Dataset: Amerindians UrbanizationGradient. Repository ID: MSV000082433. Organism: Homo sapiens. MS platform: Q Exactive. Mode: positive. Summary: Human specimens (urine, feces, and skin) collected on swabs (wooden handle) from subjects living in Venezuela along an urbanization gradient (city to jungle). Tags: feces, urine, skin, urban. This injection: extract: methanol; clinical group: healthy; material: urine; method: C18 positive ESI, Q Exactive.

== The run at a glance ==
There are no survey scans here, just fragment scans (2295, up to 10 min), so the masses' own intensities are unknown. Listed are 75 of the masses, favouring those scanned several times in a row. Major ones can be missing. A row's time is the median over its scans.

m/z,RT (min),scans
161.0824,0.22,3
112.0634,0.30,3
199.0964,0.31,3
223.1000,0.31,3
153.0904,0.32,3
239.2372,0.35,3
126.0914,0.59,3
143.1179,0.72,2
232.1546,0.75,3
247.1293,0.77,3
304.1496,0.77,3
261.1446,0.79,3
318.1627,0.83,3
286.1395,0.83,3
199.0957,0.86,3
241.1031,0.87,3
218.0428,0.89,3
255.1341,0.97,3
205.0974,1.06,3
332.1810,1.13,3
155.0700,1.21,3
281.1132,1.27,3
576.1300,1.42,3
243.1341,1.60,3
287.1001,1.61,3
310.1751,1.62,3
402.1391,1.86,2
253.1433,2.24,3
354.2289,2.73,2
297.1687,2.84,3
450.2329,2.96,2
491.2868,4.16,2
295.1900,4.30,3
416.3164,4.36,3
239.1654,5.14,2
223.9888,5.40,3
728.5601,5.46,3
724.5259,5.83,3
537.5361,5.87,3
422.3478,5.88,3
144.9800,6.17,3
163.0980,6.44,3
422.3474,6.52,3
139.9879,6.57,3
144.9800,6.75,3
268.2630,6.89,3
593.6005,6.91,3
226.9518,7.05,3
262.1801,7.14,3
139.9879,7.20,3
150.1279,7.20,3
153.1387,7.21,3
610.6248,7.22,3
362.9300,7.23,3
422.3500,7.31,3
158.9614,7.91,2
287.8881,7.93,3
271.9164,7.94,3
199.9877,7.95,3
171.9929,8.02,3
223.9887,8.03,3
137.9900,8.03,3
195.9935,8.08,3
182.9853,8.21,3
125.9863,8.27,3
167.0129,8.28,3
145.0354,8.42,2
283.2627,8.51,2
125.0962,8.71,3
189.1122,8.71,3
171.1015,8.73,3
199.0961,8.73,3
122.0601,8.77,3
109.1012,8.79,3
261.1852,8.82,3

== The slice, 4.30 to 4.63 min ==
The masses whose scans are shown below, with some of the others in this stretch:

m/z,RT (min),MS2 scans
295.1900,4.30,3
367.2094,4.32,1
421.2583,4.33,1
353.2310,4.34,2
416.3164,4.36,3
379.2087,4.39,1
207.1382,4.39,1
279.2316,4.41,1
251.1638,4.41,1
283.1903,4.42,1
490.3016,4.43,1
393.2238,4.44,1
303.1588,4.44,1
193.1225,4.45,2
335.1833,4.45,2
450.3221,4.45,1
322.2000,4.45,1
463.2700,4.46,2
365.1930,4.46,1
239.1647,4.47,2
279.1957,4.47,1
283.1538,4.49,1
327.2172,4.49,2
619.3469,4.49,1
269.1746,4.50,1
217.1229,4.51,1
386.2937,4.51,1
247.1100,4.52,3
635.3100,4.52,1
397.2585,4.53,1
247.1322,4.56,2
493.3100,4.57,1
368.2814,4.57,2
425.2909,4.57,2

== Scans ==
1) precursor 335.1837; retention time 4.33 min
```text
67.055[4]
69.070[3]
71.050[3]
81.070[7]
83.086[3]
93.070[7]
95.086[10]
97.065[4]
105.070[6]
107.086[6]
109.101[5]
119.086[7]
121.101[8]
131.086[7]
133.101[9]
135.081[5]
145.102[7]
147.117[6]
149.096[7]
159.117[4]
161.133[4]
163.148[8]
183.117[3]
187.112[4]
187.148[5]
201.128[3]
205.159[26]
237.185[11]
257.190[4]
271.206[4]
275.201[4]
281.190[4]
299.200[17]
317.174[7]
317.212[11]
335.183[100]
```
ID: Ion C17H28NaO5+, likely [M+Na]+ of C17H28O5; structure open. A better scan would help confirm this.
Peak assignments: 335.183 precursor | 317.174 C17H26NaO4+ | 237.185 C15H25O2+ | 205.159 C14H21O+ | 201.128 C14H17O+ | 187.148 C14H19+ | 183.117 C14H15+ | 163.148 C12H19+ | 161.133 C12H17+ | 159.117 C12H15+ | 149.096 C10H13O+ | 147.117 C11H15+ | 145.102 C11H13+ | 135.081 C9H11O+ | 133.101 C10H13+ | 131.086 C10H11+ | 121.101 C9H13+ | 119.086 C9H11+ | 109.101 C8H13+ | 107.086 C8H11+ | 105.070 C8H9+ | 97.065 C6H9O+ | 95.086 C7H11+ | 93.070 C7H9+ | 83.086 C6H11+ | 81.070 C6H9+ | 71.050 C4H7O+ | 69.070 C5H9+ | 67.055 C5H7+

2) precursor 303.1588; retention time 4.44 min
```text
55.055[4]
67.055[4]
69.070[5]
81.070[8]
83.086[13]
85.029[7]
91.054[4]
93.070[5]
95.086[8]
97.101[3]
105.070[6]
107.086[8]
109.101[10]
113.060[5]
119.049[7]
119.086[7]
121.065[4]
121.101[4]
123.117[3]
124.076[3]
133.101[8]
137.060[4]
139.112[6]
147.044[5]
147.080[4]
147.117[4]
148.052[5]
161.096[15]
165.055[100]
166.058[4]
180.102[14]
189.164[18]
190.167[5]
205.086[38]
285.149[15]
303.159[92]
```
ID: Ion formula C18H23O4+; adduct and structure open.
Peak assignments: 303.159 precursor | 285.149 C18H21O3+ | 205.086 C12H13O3+ | 189.164 C14H21+ | 165.055 C9H9O3+ | 161.096 C11H13O+ | 147.044 C9H7O2+ | 139.112 C9H15O+ | 133.101 C10H13+ | 121.065 C8H9O+ | 119.086 C9H11+ | 119.049 C8H7O+ | 113.060 C6H9O2+ | 109.101 C8H13+ | 107.086 C8H11+ | 105.070 C8H9+ | 95.086 C7H11+ | 93.070 C7H9+ | 85.029 C4H5O2+ | 83.086 C6H11+ | 81.070 C6H9+ | 69.070 C5H9+ | 67.055 C5H7+

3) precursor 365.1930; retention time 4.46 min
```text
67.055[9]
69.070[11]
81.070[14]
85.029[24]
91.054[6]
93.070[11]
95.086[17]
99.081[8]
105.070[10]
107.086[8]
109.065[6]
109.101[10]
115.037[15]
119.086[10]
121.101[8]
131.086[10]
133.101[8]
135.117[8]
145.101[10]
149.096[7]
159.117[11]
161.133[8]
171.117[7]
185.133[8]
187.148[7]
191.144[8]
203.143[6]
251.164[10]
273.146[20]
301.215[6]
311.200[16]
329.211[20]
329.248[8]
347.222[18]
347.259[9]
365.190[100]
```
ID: Low-mass fragments fit 171.117 C13H15+, 161.133 C12H17+, 159.117 C12H15+, 145.101 C11H13+, 135.117 C10H15+, 133.101 C10H13+, 131.086 C10H11+, 121.101 C9H13+, 119.086 C9H11+, 109.101 C8H13+, 109.065 C7H9O+, 107.086 C8H11+, 105.070 C8H9+, 99.081 C6H11O+, 95.086 C7H11+, 93.070 C7H9+, 91.054 C7H7+, 85.029 C4H5O2+, 81.070 C6H9+, 69.070 C5H9+, 67.055 C5H7+.

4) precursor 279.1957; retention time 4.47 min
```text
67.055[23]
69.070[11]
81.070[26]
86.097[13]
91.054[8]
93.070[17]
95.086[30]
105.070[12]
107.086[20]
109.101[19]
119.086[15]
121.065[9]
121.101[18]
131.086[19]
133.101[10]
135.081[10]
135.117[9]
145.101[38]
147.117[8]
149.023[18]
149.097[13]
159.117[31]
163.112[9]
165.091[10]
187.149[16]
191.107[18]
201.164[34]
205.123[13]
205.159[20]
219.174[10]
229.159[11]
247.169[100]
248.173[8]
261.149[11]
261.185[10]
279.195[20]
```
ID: Mass differences fit CH4O to 247.169, C2H4O2 to 219.174. Low-mass fragments fit 163.112 C11H15O+, 159.117 C12H15+, 149.097 C10H13O+, 147.117 C11H15+, 145.101 C11H13+, 135.117 C10H15+, 135.081 C9H11O+, 133.101 C10H13+, 131.086 C10H11+, 121.101 C9H13+, 119.086 C9H11+, 109.101 C8H13+, 107.086 C8H11+, 105.070 C8H9+, 95.086 C7H11+, 93.070 C7H9+, 91.054 C7H7+, 86.097 C5H12N+, 81.070 C6H9+, 69.070 C5H9+, 67.055 C5H7+.

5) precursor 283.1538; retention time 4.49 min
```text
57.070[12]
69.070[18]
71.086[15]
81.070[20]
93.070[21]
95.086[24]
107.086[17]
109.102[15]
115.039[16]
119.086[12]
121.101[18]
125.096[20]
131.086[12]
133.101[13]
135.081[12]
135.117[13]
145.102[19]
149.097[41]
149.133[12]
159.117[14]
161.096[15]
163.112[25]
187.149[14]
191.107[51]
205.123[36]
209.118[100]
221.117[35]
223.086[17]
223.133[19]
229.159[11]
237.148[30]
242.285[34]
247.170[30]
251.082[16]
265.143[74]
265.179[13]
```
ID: Ion formula C15H23O5+; adduct and structure open.
Peak assignments: 265.143 C15H21O4+ | 237.148 C14H21O3+ | 223.133 C13H19O3+ | 221.117 C13H17O3+ | 209.118 C12H17O3+ | 205.123 C13H17O2+ | 191.107 C12H15O2+ | 187.149 C14H19+ | 163.112 C11H15O+ | 161.096 C11H13O+ | 159.117 C12H15+ | 149.133 C11H17+ | 149.097 C10H13O+ | 145.102 C11H13+ | 135.117 C10H15+ | 135.081 C9H11O+ | 133.101 C10H13+ | 131.086 C10H11+ | 125.096 C8H13O+ | 121.101 C9H13+ | 119.086 C9H11+ | 115.039 C5H7O3+ | 109.102 C8H13+ | 107.086 C8H11+ | 95.086 C7H11+ | 93.070 C7H9+ | 81.070 C6H9+ | 71.086 C5H11+ | 69.070 C5H9+ | 57.070 C4H9+

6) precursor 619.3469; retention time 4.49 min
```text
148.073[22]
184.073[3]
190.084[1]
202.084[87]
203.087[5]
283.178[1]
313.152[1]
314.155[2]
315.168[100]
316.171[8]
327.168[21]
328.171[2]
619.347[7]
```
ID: Likely Stercobilinogen, CCC1C(=O)NC(Cc2[nH]c(Cc3[nH]c(CC4NC(=O)C(C)C4CC)c(C)c3CCC(=O)O)c(CCC(=O)O)c2C)C1C (C33H48N4O6, [M+Na]+).
Peak assignments: 619.347 precursor | 202.084 C10H13NNaO2+ | 148.073 C7H11NNaO+
Ranked candidates for C33H48N4O6 [M+Na]+: Stercobilinogen, CCC1C(=O)NC(Cc2[nH]c(Cc3[nH]c(CC4NC(=O)C(C)C4CC)c(C)c3CCC(=O)O)c(CCC(=O)O)c2C)C1C 77% | something else 23%

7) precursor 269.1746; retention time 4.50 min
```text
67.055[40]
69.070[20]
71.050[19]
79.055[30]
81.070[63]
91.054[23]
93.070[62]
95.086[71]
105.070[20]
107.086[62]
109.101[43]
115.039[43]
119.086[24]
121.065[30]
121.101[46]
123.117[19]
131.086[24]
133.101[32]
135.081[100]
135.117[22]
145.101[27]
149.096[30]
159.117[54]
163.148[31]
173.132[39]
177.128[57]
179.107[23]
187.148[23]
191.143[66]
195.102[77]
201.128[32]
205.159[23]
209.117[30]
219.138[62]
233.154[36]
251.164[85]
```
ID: Ion formula C15H25O4+; adduct and structure open.
Peak assignments: 251.164 C15H23O3+ | 233.154 C15H21O2+ | 219.138 C14H19O2+ | 209.117 C12H17O3+ | 205.159 C14H21O+ | 201.128 C14H17O+ | 195.102 C11H15O3+ | 191.143 C13H19O+ | 187.148 C14H19+ | 179.107 C11H15O2+ | 177.128 C12H17O+ | 173.132 C13H17+ | 163.148 C12H19+ | 159.117 C12H15+ | 149.096 C10H13O+ | 145.101 C11H13+ | 135.117 C10H15+ | 135.081 C9H11O+ | 133.101 C10H13+ | 131.086 C10H11+ | 123.117 C9H15+ | 121.101 C9H13+ | 121.065 C8H9O+ | 119.086 C9H11+ | 115.039 C5H7O3+ | 109.101 C8H13+ | 107.086 C8H11+ | 105.070 C8H9+ | 95.086 C7H11+ | 93.070 C7H9+ | 91.054 C7H7+ | 81.070 C6H9+ | 79.055 C6H7+ | 71.050 C4H7O+ | 69.070 C5H9+ | 67.055 C5H7+

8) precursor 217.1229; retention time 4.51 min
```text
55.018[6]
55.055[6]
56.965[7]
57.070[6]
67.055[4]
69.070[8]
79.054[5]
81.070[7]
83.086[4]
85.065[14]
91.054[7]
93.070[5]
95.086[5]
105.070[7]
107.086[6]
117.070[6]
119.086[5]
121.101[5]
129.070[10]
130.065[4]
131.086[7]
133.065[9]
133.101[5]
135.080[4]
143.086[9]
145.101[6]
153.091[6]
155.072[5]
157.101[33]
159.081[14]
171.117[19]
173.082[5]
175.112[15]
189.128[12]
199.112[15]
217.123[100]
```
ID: Ion formula C14H17O2+; adduct and structure open.
Peak assignments: 217.123 precursor | 199.112 C14H15O+ | 189.128 C13H17O+ | 175.112 C12H15O+ | 171.117 C13H15+ | 159.081 C11H11O+ | 157.101 C12H13+ | 153.091 C9H13O2+ | 145.101 C11H13+ | 143.086 C11H11+ | 135.080 C9H11O+ | 133.101 C10H13+ | 133.065 C9H9O+ | 131.086 C10H11+ | 129.070 C10H9+ | 121.101 C9H13+ | 119.086 C9H11+ | 117.070 C9H9+ | 107.086 C8H11+ | 105.070 C8H9+ | 95.086 C7H11+ | 93.070 C7H9+ | 91.054 C7H7+ | 85.065 C5H9O+ | 83.086 C6H11+ | 81.070 C6H9+ | 79.054 C6H7+ | 69.070 C5H9+ | 67.055 C5H7+ | 57.070 C4H9+ | 55.055 C4H7+ | 55.018 C3H3O+

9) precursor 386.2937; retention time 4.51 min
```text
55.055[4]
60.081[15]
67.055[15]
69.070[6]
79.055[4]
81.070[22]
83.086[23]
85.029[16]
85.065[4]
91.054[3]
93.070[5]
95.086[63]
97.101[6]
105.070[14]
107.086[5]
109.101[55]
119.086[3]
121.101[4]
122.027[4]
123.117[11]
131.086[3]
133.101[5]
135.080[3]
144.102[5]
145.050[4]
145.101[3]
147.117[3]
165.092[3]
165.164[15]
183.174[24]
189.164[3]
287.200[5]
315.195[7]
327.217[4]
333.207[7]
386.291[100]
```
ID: Low-mass fragments fit 165.164 C12H21+, 147.117 C11H15+, 145.101 C11H13+, 133.101 C10H13+, 123.117 C9H15+, 121.101 C9H13+, 119.086 C9H11+, 109.101 C8H13+, 107.086 C8H11+, 105.070 C8H9+, 97.101 C7H13+, 95.086 C7H11+, 93.070 C7H9+, 85.065 C5H9O+, 85.029 C4H5O2+, 83.086 C6H11+, 81.070 C6H9+, 79.055 C6H7+, 69.070 C5H9+, 67.055 C5H7+, 60.081 C3H10N+, 55.055 C4H7+.

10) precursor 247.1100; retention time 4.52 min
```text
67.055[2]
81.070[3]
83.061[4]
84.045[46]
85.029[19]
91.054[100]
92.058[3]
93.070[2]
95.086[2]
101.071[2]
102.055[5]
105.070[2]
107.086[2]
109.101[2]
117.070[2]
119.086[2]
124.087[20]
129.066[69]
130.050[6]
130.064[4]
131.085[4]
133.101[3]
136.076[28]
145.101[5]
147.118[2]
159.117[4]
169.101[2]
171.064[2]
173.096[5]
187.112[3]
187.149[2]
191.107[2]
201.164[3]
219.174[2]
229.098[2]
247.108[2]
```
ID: Tentative composition C10H19N2O3S+. The call may need more than this one scan.
Peak assignments: 136.076 C8H10NO+ | 130.064 C9H8N+ | 130.050 C5H8NO3+ | 129.066 C5H9N2O2+ | 102.055 C4H8NO2+ | 91.054 C7H7+ | 85.029 C4H5O2+ | 84.045 C4H6NO+
Ranked candidates for C10H18N2O3S [M+H]+: Methionylproline, CSCCC(N)C(=O)N1CCCC1C(=O)O 40% | something else 60%

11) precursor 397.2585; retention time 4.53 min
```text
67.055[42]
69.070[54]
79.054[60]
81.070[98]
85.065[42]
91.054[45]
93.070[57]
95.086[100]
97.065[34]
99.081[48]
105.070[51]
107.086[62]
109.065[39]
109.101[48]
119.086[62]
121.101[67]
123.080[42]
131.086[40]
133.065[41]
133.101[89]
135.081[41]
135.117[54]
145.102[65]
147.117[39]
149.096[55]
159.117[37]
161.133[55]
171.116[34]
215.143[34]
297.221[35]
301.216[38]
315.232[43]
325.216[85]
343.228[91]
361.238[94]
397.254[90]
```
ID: Ion C22H37O6+, likely [M+H]+ of C22H36O6; structure open.
Peak assignments: 361.238 C22H33O4+ | 343.228 C22H31O3+ | 325.216 C22H29O2+ | 315.232 C21H31O2+ | 301.216 C20H29O2+ | 297.221 C21H29O+ | 215.143 C15H19O+ | 171.116 C13H15+ | 161.133 C12H17+ | 159.117 C12H15+ | 149.096 C10H13O+ | 147.117 C11H15+ | 145.102 C11H13+ | 135.117 C10H15+ | 135.081 C9H11O+ | 133.101 C10H13+ | 133.065 C9H9O+ | 131.086 C10H11+ | 123.080 C8H11O+ | 121.101 C9H13+ | 119.086 C9H11+ | 109.101 C8H13+ | 109.065 C7H9O+ | 107.086 C8H11+ | 105.070 C8H9+ | 99.081 C6H11O+ | 97.065 C6H9O+ | 95.086 C7H11+ | 93.070 C7H9+ | 91.054 C7H7+ | 85.065 C5H9O+ | 81.070 C6H9+ | 79.054 C6H7+ | 69.070 C5H9+ | 67.055 C5H7+

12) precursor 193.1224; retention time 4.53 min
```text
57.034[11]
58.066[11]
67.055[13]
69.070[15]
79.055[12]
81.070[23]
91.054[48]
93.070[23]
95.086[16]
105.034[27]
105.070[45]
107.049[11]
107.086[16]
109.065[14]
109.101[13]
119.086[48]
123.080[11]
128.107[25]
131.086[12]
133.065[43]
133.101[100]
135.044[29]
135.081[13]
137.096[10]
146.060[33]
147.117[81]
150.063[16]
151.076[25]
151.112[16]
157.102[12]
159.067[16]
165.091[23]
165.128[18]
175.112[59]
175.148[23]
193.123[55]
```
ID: [M+H-H2O]+ of C12H18O3; probably Jasmonic acid, CCC=CCC1C(=O)CCC1CC(=O)O or a near isomer.
Peak assignments: 193.123 precursor | 175.112 C12H15O+ | 165.128 C11H17O+ | 165.091 C10H13O2+ | 157.102 C12H13+ | 151.112 C10H15O+ | 151.076 C9H11O2+ | 147.117 C11H15+ | 137.096 C9H13O+ | 135.081 C9H11O+ | 135.044 C8H7O2+ | 133.101 C10H13+ | 133.065 C9H9O+ | 131.086 C10H11+ | 123.080 C8H11O+ | 119.086 C9H11+ | 109.101 C8H13+ | 109.065 C7H9O+ | 107.086 C8H11+ | 107.049 C7H7O+ | 105.070 C8H9+ | 105.034 C7H5O+ | 95.086 C7H11+ | 93.070 C7H9+ | 91.054 C7H7+ | 81.070 C6H9+ | 79.055 C6H7+ | 69.070 C5H9+ | 67.055 C5H7+ | 57.034 C3H5O+
Ranked candidates for C12H18O3 [M+H-H2O]+: Jasmonic acid, CCC=CCC1C(=O)CCC1CC(=O)O 44% | something else 56%

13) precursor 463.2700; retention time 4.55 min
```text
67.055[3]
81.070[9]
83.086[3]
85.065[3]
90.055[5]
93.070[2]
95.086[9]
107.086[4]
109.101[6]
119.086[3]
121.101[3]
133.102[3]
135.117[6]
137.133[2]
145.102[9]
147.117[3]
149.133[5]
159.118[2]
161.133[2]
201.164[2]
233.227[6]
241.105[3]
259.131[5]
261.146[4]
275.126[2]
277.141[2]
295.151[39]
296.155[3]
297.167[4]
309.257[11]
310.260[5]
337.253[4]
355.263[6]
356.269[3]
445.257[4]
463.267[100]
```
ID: Tentative composition C26H39O7+.
Peak assignments: 463.267 precursor | 445.257 C26H37O6+ | 355.263 C24H35O2+ | 337.253 C24H33O+ | 309.257 C23H33+ | 233.227 C17H29+ | 201.164 C15H21+ | 161.133 C12H17+ | 159.118 C12H15+ | 149.133 C11H17+ | 147.117 C11H15+ | 145.102 C11H13+ | 137.133 C10H17+ | 135.117 C10H15+ | 133.102 C10H13+ | 121.101 C9H13+ | 119.086 C9H11+ | 109.101 C8H13+ | 107.086 C8H11+ | 95.086 C7H11+ | 93.070 C7H9+ | 85.065 C5H9O+ | 83.086 C6H11+ | 81.070 C6H9+ | 67.055 C5H7+

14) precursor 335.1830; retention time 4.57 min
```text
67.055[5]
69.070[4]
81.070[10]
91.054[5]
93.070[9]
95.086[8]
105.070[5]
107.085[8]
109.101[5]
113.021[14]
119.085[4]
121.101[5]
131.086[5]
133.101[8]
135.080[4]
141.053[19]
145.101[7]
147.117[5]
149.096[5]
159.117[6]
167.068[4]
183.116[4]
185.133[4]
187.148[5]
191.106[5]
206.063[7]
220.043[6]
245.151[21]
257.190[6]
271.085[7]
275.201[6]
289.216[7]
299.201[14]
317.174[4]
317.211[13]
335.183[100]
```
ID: Ion C17H28NaO5+, likely [M+Na]+ of C17H28O5; structure open.
Peak assignments: 335.183 precursor | 317.174 C17H26NaO4+ | 245.151 C14H22NaO2+ | 187.148 C14H19+ | 185.133 C14H17+ | 183.116 C14H15+ | 167.068 C7H12NaO3+ | 159.117 C12H15+ | 149.096 C10H13O+ | 147.117 C11H15+ | 145.101 C11H13+ | 141.053 C5H10NaO3+ | 135.080 C9H11O+ | 133.101 C10H13+ | 131.086 C10H11+ | 121.101 C9H13+ | 119.085 C9H11+ | 113.021 C3H6NaO3+ | 109.101 C8H13+ | 107.085 C8H11+ | 105.070 C8H9+ | 95.086 C7H11+ | 93.070 C7H9+ | 91.054 C7H7+ | 81.070 C6H9+ | 69.070 C5H9+ | 67.055 C5H7+

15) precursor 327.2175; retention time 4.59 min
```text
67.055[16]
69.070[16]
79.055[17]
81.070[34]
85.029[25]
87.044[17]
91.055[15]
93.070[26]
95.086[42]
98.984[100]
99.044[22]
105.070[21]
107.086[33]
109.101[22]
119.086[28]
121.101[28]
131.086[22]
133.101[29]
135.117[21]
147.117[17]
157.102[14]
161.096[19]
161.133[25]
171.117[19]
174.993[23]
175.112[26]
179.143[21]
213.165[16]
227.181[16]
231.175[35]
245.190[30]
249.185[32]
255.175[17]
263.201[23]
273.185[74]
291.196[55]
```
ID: Tentative composition C18H31O5+. A better scan would help confirm this.
Peak assignments: 291.196 C18H27O3+ | 273.185 C18H25O2+ | 263.201 C17H27O2+ | 255.175 C18H23O+ | 249.185 C16H25O2+ | 245.190 C17H25O+ | 231.175 C16H23O+ | 227.181 C17H23+ | 213.165 C16H21+ | 179.143 C12H19O+ | 175.112 C12H15O+ | 171.117 C13H15+ | 161.133 C12H17+ | 161.096 C11H13O+ | 157.102 C12H13+ | 147.117 C11H15+ | 135.117 C10H15+ | 133.101 C10H13+ | 131.086 C10H11+ | 121.101 C9H13+ | 119.086 C9H11+ | 109.101 C8H13+ | 107.086 C8H11+ | 105.070 C8H9+ | 99.044 C5H7O2+ | 95.086 C7H11+ | 93.070 C7H9+ | 91.055 C7H7+ | 87.044 C4H7O2+ | 85.029 C4H5O2+ | 81.070 C6H9+ | 79.055 C6H7+ | 69.070 C5H9+ | 67.055 C5H7+

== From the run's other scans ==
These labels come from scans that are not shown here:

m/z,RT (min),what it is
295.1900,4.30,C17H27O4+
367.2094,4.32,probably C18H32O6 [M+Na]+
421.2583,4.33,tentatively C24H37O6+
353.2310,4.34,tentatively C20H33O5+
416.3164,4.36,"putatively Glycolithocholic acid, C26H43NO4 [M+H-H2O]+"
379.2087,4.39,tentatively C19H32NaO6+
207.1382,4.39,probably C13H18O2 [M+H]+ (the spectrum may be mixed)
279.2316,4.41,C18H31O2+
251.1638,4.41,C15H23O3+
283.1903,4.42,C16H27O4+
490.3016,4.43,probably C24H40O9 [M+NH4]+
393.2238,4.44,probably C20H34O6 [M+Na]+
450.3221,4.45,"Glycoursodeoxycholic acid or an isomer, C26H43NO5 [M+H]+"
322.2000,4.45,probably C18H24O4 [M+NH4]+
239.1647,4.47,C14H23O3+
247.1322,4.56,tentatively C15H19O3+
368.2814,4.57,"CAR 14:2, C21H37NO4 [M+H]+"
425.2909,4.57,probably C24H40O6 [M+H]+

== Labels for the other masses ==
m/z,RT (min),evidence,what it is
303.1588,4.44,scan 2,C18H23O4+
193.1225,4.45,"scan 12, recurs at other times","likely Jasmonic acid or an isomer, C12H18O3 [M+H-H2O]+ (perhaps background, or a peak's tail)"
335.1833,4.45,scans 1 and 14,probably C17H28O5 [M+Na]+
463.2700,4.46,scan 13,tentatively C26H39O7+
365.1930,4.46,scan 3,not assigned
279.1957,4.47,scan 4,not assigned
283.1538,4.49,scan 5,C15H23O5+
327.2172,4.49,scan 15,tentatively C18H31O5+
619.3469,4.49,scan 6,"likely Stercobilinogen, C33H48N4O6 [M+Na]+"
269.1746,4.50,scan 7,C15H25O4+
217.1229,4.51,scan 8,C14H17O2+
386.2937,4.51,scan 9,not assigned
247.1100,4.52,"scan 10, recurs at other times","tentatively C10H19N2O3S+ (perhaps background, or a peak's tail)"
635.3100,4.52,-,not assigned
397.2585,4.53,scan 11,probably C22H36O6 [M+H]+
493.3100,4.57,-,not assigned